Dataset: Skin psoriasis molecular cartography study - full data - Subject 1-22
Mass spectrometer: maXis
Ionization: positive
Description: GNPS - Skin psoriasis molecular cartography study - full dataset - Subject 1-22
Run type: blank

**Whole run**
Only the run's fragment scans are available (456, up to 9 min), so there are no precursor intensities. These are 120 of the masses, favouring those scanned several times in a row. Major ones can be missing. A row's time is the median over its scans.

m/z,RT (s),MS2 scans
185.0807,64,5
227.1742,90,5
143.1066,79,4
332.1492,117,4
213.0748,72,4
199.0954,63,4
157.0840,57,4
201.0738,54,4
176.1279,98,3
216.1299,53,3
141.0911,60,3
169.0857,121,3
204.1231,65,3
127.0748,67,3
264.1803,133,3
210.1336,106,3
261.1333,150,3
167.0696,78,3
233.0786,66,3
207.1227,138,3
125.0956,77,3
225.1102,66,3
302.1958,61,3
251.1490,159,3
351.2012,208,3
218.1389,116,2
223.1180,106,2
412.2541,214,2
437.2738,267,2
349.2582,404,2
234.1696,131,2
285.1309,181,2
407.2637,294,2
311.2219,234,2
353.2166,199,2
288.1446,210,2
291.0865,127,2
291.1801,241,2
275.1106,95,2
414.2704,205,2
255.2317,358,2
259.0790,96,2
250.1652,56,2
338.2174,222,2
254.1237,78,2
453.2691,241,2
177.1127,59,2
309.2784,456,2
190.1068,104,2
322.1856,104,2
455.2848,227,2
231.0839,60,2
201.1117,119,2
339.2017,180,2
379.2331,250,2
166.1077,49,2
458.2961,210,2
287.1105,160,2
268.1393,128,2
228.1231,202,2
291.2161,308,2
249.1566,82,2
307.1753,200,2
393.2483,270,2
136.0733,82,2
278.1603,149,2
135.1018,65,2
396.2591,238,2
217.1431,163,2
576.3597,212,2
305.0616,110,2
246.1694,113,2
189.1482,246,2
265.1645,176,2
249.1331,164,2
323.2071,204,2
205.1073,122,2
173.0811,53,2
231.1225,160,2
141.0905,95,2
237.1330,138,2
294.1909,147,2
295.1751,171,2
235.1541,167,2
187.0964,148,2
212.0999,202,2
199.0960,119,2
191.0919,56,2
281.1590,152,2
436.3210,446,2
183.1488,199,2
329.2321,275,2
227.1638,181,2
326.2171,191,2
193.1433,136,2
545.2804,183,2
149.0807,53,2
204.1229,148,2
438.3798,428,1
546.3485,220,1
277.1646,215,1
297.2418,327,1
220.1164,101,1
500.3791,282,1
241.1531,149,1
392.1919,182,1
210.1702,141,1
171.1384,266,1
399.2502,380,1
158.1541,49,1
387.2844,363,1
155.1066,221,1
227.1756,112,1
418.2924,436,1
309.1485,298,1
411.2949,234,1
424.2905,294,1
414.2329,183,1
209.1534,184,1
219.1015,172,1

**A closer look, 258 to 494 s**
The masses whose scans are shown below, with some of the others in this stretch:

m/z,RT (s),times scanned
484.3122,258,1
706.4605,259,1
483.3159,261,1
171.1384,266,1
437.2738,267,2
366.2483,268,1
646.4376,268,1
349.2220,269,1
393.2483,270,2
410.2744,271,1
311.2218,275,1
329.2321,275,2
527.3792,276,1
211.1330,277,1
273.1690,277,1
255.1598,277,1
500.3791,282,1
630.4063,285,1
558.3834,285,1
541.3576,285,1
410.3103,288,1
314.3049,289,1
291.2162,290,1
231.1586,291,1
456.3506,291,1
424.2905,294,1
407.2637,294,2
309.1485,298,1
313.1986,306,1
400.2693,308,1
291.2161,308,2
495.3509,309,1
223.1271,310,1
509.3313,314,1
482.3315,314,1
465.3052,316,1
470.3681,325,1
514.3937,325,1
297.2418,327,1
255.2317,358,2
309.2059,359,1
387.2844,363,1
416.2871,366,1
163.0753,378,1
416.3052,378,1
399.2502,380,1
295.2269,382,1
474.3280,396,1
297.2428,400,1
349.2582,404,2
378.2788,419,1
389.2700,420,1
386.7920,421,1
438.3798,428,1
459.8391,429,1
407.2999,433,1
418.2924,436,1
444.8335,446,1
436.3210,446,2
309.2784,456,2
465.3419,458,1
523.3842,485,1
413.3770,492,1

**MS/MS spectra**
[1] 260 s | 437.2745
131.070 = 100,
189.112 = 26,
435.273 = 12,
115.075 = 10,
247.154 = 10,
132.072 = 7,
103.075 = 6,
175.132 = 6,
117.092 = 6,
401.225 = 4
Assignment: Ion formula C21H41O9+; adduct and structure open. Confidence 0.93.
Peak formulas, by exact mass:
103.075 C5H11O2+
115.075 C6H11O2+
117.092 C6H13O2+
131.070 C6H11O3+
175.132 C9H19O3+
189.112 C9H17O4+
247.154 C12H23O5+

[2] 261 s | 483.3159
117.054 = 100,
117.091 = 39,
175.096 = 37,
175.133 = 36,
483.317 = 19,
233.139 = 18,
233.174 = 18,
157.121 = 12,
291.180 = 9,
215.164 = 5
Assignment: C23H47O10+; most likely C23H46O10 as [M+H]+. No structure assigned. Confidence 0.98.
Peak formulas, by exact mass:
117.054 C5H9O3+
117.091 C6H13O2+
157.121 C9H17O2+
175.096 C8H15O4+
175.133 C9H19O3+
215.164 C12H23O3+
233.139 C11H21O5+
233.174 C12H25O4+
291.180 C14H27O6+
483.317 precursor
Possible structures for C23H46O10 [M+H]+ (probability):
CC(O)COC(C)COC(C)COC(C)COC(C)COC(C)COC(C)COCC(=O)O (in silico): 0.06
CC(CO)OCC(C)OCC(C)OCC(C)OCC(C)OCC(C)OCC(C)OCC(=O)O (in silico): 0.04
not listed: 0.90

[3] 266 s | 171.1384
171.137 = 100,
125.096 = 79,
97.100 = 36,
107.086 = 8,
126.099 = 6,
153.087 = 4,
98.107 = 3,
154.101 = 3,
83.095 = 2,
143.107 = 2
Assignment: C10H19O2+; most likely C10H18O2 as [M+H]+. No structure assigned. Confidence 0.97.
Peak formulas, by exact mass:
97.100 C7H13+
107.086 C8H11+
125.096 C8H13O+
171.137 precursor

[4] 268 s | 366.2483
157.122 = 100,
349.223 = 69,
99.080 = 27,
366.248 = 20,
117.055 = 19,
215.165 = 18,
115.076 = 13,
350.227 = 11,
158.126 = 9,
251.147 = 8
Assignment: C17H36NO7+; most likely C17H32O7 as [M+NH4]+. No structure assigned. Confidence 0.96.
Peak formulas, by exact mass:
99.080 C6H11O+
115.076 C6H11O2+
117.055 C5H9O3+
157.122 C9H17O2+
215.165 C12H23O3+
251.147 C11H23O6+
349.223 C17H33O7+
366.248 precursor

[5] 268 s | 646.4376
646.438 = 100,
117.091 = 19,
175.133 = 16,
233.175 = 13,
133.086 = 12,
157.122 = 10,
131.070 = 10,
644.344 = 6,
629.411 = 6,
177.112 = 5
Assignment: Mass differences fit NH3 to 629.411.

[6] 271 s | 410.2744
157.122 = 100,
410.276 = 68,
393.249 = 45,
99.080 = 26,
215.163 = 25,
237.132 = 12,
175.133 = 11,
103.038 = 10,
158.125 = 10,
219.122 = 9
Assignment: C19H40NO8+; most likely C19H36O8 as [M+NH4]+. No structure assigned. Confidence 0.98. Likely class: Carboxylic acids and derivatives.
Peak formulas, by exact mass:
99.080 C6H11O+
103.038 C4H7O3+
157.122 C9H17O2+
175.133 C9H19O3+
215.163 C12H23O3+
219.122 C10H19O5+
237.132 C10H21O6+
393.249 C19H37O8+
410.276 precursor

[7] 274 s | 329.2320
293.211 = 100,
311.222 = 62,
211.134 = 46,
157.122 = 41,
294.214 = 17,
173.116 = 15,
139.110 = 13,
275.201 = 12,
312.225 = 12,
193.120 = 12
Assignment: C18H33O5+; most likely C18H32O5 as [M+H]+. No structure assigned. Confidence 0.84.
Peak formulas, by exact mass:
157.122 C9H17O2+
173.116 C9H17O3+
211.134 C12H19O3+
275.201 C18H27O2+
293.211 C18H29O3+
311.222 C18H31O4+

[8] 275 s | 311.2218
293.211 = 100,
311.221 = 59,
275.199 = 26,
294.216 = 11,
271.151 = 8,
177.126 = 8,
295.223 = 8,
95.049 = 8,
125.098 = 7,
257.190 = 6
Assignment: Elutes with scan 7, and together they fit one molecule, C18H32O5, as [M+H]+ there and [M+H-H2O]+ here. The ion is then C18H31O4+.
Peak formulas, by exact mass:
95.049 C6H7O+
257.190 C18H25O+
275.199 C18H27O2+
293.211 C18H29O3+
311.221 precursor

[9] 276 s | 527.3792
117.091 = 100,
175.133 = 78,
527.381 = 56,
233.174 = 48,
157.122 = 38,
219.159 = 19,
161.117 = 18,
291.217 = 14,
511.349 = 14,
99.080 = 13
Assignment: C26H55O10+; most likely C26H54O10 as [M+H]+. No structure assigned. Confidence 0.95. Likely class: Organooxygen compounds.
Peak formulas, by exact mass:
99.080 C6H11O+
117.091 C6H13O2+
157.122 C9H17O2+
161.117 C8H17O3+
175.133 C9H19O3+
219.159 C11H23O4+
233.174 C12H25O4+
291.217 C15H31O5+
511.349 C25H51O10+
527.381 precursor

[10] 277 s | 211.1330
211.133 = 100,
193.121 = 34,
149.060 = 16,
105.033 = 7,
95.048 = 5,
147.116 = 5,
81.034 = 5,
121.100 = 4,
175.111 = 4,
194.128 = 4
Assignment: Ion formula C12H19O3+; adduct and structure open. Confidence 1.00.
Peak formulas, by exact mass:
81.034 C5H5O+
95.048 C6H7O+
105.033 C7H5O+
121.100 C9H13+
147.116 C11H15+
149.060 C9H9O2+
175.111 C12H15O+
193.121 C12H17O2+
211.133 precursor

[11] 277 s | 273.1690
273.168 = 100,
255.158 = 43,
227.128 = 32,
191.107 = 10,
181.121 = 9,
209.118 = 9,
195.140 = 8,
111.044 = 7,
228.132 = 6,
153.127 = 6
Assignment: C14H25O5+; most likely C14H24O5 as [M+H]+. No structure assigned. Confidence 0.91.
Peak formulas, by exact mass:
111.044 C6H7O2+
153.127 C10H17O+
191.107 C12H15O2+
209.118 C12H17O3+
227.128 C12H19O4+
255.158 C14H23O4+
273.168 precursor

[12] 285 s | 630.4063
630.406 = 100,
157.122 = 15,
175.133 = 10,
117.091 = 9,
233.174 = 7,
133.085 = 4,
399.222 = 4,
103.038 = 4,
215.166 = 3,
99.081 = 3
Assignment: Ion formula C29H60NO13+; adduct and structure open. Confidence 0.97. Likely class: Carboxylic acids and derivatives.
Peak formulas, by exact mass:
99.081 C6H11O+
103.038 C4H7O3+
117.091 C6H13O2+
133.085 C6H13O3+
157.122 C9H17O2+
175.133 C9H19O3+
215.166 C15H21N+•
233.174 C12H25O4+
399.222 C17H35O10+
630.406 precursor

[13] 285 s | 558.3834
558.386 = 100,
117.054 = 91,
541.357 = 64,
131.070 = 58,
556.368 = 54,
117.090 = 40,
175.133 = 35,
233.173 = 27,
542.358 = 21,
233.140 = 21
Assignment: C26H56NO11+; most likely C26H52O11 as [M+NH4]+. No structure assigned. Confidence 0.96.
Peak formulas, by exact mass:
117.054 C5H9O3+
117.090 C6H13O2+
131.070 C6H11O3+
175.133 C9H19O3+
233.140 C11H21O5+
233.173 C12H25O4+
541.357 C26H53O11+
558.386 precursor

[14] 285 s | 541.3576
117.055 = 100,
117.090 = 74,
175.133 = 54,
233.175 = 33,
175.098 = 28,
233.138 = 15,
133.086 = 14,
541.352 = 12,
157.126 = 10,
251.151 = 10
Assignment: Comes out with scan 13, and together they fit one molecule, C26H52O11, as [M+NH4]+ there and [M+H]+ here. So this ion is probably C26H53O11+.
Peak formulas, by exact mass:
117.055 C5H9O3+
117.090 C6H13O2+
133.086 C6H13O3+
175.133 C9H19O3+
233.138 C11H21O5+
233.175 C12H25O4+
541.352 precursor

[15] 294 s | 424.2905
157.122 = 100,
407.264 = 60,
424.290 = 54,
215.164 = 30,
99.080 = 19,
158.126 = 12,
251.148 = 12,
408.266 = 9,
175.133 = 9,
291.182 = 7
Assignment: C20H42NO8+; most likely C20H38O8 as [M+NH4]+. No structure assigned. Confidence 0.99.
Peak formulas, by exact mass:
99.080 C6H11O+
157.122 C9H17O2+
175.133 C9H19O3+
215.164 C12H23O3+
251.148 C11H23O6+
291.182 C14H27O6+
407.264 C20H39O8+
424.290 precursor

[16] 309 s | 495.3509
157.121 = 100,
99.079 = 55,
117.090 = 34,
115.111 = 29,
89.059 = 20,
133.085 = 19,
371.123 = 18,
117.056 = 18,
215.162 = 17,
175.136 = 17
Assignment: Low-mass fragments fit 89.059 C4H9O2+. Commonly read as 89.059 (polyethylene glycol unit), though other structures fit.

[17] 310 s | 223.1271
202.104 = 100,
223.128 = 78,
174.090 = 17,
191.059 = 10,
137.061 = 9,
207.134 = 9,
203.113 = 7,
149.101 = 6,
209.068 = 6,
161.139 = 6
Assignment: Unassigned.

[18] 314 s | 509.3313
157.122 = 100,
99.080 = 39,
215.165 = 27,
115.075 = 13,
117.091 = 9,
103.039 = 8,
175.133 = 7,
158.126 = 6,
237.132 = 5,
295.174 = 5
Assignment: C25H49O10+; most likely C25H48O10 as [M+H]+. No structure assigned. Confidence 0.94.
Peak formulas, by exact mass:
99.080 C6H11O+
103.039 C4H7O3+
115.075 C6H11O2+
117.091 C6H13O2+
157.122 C9H17O2+
175.133 C9H19O3+
215.165 C12H23O3+
237.132 C10H21O6+
295.174 C13H27O7+

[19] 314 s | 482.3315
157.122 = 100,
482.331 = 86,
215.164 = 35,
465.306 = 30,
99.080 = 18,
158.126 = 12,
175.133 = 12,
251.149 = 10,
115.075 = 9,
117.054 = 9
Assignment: C23H48NO9+; most likely C23H44O9 as [M+NH4]+. No structure assigned. Confidence 0.98.
Peak formulas, by exact mass:
99.080 C6H11O+
115.075 C6H11O2+
117.054 C5H9O3+
157.122 C9H17O2+
175.133 C9H19O3+
215.164 C12H23O3+
251.149 C11H23O6+
465.306 C23H45O9+
482.331 precursor
Possible structures for C23H44O9 [M+NH4]+ (probability):
C=CCOCC(C)OCC(C)OCC(C)OCC(C)OCC(C)OCC(C)OCC(=O)O (in silico): 0.11
not listed: 0.89

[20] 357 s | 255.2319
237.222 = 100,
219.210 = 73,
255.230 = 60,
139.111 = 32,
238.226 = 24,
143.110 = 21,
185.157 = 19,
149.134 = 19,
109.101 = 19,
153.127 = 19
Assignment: Ion formula C16H31O2+; adduct and structure open. Confidence 1.00.
Peak formulas, by exact mass:
109.101 C8H13+
139.111 C9H15O+
153.127 C10H17O+
219.210 C16H27+
237.222 C16H29O+
255.230 precursor

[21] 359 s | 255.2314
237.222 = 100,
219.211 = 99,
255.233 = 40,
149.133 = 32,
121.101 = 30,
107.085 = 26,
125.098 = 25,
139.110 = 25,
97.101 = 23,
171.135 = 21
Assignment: Ion formula C16H31O2+; adduct and structure open. Confidence 1.00. Likely class: Lactones.
Peak formulas, by exact mass:
97.101 C7H13+
107.085 C8H11+
121.101 C9H13+
219.211 C16H27+
237.222 C16H29O+
255.233 precursor
Possible structures for C16H30O2 [M+H]+ (probability):
5-hexadecanolide, CCCCCCCCCCCC1CCCC(=O)O1: 0.10
5-Dodecyldihydro-2(3H)-furanone, CCCCCCCCCCCCC1CCC(=O)O1: 0.03
not listed: 0.87

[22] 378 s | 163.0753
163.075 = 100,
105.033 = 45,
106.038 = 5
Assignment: Ion formula C10H11O2+; adduct and structure open. Confidence 1.00.
Peak formulas, by exact mass:
105.033 C7H5O+
163.075 precursor
Possible structures (probability):
Allyl benzoate, C=CCOC(=O)c1ccccc1 as [M+H]+: 0.24
Benzoylacetone, CC(=O)CC(=O)c1ccccc1 as [M+H]+: 0.11
3-hydroxypropyl benzoate, O=C(OCCCO)c1ccccc1 as [M+H-H2O]+: 0.06
not listed: 0.59

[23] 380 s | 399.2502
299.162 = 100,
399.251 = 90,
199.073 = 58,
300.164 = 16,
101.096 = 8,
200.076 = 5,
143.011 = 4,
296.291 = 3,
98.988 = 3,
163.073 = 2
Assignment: Neutral formula C18H39O7P ([M+H]+); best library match Tri(butoxyethyl)phosphate, SMILES CCCCOCCOP(=O)(OCCOCCCC)OCCOCCCC. Ambiguous: CCCCOC(C)OP(=O)(OC(C)OCCCC)OC(C)OCCCC fits too. Belongs to Organic phosphoric acids and derivatives.
Peak formulas, by exact mass:
101.096 C6H13O+
143.011 C2H8O5P+
199.073 C6H16O5P+
299.162 C12H28O6P+
399.251 precursor

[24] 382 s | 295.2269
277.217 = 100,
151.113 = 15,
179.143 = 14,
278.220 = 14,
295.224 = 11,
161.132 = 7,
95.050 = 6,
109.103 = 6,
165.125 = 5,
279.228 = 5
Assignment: C18H31O3+; most likely C18H30O3 as [M+H]+. No structure assigned. Confidence 0.90.
Peak formulas, by exact mass:
95.050 C6H7O+
151.113 C10H15O+
161.132 C12H17+
179.143 C12H19O+
277.217 C18H29O2+
295.224 precursor

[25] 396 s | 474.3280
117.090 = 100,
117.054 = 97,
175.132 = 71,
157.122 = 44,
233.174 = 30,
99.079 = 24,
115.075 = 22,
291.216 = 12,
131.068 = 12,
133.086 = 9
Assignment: Low-mass fragments fit 117.054 C5H9O3+.

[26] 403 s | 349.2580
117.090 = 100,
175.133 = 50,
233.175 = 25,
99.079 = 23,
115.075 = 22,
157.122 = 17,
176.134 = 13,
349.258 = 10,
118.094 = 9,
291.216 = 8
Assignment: Ion formula C18H37O6+; adduct and structure open. Confidence 1.00.
Peak formulas, by exact mass:
99.079 C6H11O+
115.075 C6H11O2+
117.090 C6H13O2+
157.122 C9H17O2+
175.133 C9H19O3+
233.175 C12H25O4+
291.216 C15H31O5+
349.258 precursor

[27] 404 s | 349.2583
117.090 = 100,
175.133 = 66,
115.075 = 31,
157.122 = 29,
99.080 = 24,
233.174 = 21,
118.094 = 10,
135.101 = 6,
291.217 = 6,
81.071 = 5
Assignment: Ion formula C18H37O6+; adduct and structure open. Confidence 1.00.
Peak formulas, by exact mass:
81.071 C6H9+
99.080 C6H11O+
115.075 C6H11O2+
117.090 C6H13O2+
135.101 C6H15O3+
157.122 C9H17O2+
175.133 C9H19O3+
233.174 C12H25O4+
291.217 C15H31O5+

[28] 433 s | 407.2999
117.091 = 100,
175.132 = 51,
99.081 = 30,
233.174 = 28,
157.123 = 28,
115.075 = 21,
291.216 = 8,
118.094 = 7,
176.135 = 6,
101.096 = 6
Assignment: Ion formula C21H43O7+; adduct and structure open. Confidence 0.99. Likely class: Organooxygen compounds.
Peak formulas, by exact mass:
99.081 C6H11O+
101.096 C6H13O+
115.075 C6H11O2+
117.091 C6H13O2+
157.123 C9H17O2+
175.132 C9H19O3+
233.174 C12H25O4+
291.216 C15H31O5+
Possible structures (probability):
PPG (7), CC(O)COC(C)COC(C)COC(C)COC(C)COC(C)COC(C)CO as [M+H-H2O]+: 0.07
C=CCOCC(C)OCC(C)OCC(C)OCC(C)OCC(C)OCC(C)O as [M+H]+: 0.03
not listed: 0.90

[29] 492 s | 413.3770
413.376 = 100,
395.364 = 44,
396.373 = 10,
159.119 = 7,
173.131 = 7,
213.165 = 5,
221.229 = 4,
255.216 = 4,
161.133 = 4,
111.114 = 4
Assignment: Ion formula C29H49O+; adduct and structure open. Confidence 0.99. Likely class: Steroids and steroid derivatives.
Peak formulas, by exact mass:
161.133 C12H17+
173.131 C13H17+
213.165 C16H21+
395.364 C29H47+
396.373 C29H48+•
413.376 precursor
Possible structures for C29H48O [M+H]+ (probability):
C=CCC(C)CCCC(C)C1CCC2C3=C(CCC21C)C1(C)CCC(O)CC1CC3: 0.10
CC(C)CCCC(C)C1CCC2C3=CC=C4CCC(O)CCC4(C)C(CCC21C)C3: 0.04
not listed: 0.86

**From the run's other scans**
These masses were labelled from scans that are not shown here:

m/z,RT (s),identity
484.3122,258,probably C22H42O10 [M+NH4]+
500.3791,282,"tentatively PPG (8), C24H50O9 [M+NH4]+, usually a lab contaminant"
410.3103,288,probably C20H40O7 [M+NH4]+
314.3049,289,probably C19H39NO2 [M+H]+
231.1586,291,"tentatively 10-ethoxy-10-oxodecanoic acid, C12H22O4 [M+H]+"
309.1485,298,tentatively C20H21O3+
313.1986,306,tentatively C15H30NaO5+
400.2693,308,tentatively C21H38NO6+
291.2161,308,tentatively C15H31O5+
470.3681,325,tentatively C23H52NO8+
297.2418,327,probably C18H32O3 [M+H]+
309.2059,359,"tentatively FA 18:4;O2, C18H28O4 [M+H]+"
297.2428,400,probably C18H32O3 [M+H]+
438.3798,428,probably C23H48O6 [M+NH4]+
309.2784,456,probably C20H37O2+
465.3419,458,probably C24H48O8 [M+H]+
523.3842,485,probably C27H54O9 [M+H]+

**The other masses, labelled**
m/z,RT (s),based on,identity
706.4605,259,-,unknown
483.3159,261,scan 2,probably C23H46O10 [M+H]+
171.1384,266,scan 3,probably C10H18O2 [M+H]+
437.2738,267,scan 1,C21H41O9+
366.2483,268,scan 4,probably C17H32O7 [M+NH4]+
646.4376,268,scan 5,unknown
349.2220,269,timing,probably [M+H]+ of the molecule that gives 366.2483 (C17H32O7)
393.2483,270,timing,probably [M+H]+ of the molecule that gives 410.2744 (C19H36O8)
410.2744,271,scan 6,probably C19H36O8 [M+NH4]+
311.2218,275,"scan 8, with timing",probably [M+H-H2O]+ of the molecule that gives 329.2321 (C18H32O5)
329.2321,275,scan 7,probably C18H32O5 [M+H]+
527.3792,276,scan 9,probably C26H54O10 [M+H]+
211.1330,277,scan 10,C12H19O3+
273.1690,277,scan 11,probably C14H24O5 [M+H]+
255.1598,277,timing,probably [M+H-H2O]+ of the molecule that gives 273.1690 (C14H24O5)
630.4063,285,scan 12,C29H60NO13+
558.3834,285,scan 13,probably C26H52O11 [M+NH4]+
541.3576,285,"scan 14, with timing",probably [M+H]+ of the molecule that gives 558.3834 (C26H52O11)
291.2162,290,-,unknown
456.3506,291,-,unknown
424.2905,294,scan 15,probably C20H38O8 [M+NH4]+
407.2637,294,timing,probably [M+H]+ of the molecule that gives 424.2905 (C20H38O8)
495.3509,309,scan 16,unknown
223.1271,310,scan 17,unknown
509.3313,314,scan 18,probably C25H48O10 [M+H]+
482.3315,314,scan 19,probably C23H44O9 [M+NH4]+
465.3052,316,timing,probably [M+H]+ of the molecule that gives 482.3315 (C23H44O9)
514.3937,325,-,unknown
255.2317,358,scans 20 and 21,C16H31O2+
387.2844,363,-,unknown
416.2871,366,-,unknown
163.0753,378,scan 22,C10H11O2+
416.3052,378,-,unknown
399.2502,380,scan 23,"putatively Tri(butoxyethyl)phosphate or an isomer, C18H39O7P [M+H]+, usually a lab contaminant"
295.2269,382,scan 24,probably C18H30O3 [M+H]+
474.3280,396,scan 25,unknown
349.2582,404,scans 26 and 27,C18H37O6+
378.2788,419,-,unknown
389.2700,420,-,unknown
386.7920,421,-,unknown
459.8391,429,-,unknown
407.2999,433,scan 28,C21H43O7+
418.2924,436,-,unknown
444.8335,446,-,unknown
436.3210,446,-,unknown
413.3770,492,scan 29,C29H49O+

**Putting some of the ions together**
- At 268 s, 2 masses probably come from one molecule, C17H32O7: 366.2483 [M+NH4]+ and 349.2220 [M+H]+.
- At 271 s, 2 masses probably come from one molecule, C19H36O8: 410.2744 [M+NH4]+ and 393.2483 [M+H]+.
- At 275 s, 2 masses probably come from one molecule, C18H32O5: 329.2321 [M+H]+ and 311.2218 [M+H-H2O]+.
- At 277 s, 2 masses probably come from one molecule, C14H24O5: 273.1690 [M+H]+ and 255.1598 [M+H-H2O]+.
- At 285 s, 2 masses probably come from one molecule, C26H52O11: 558.3834 [M+NH4]+ and 541.3576 [M+H]+.
- At 294 s, 2 masses probably come from one molecule, C20H38O8: 424.2905 [M+NH4]+ and 407.2637 [M+H]+.
- At 314 s, 2 masses probably come from one molecule, C23H44O9: 482.3315 [M+NH4]+ and 465.3052 [M+H]+.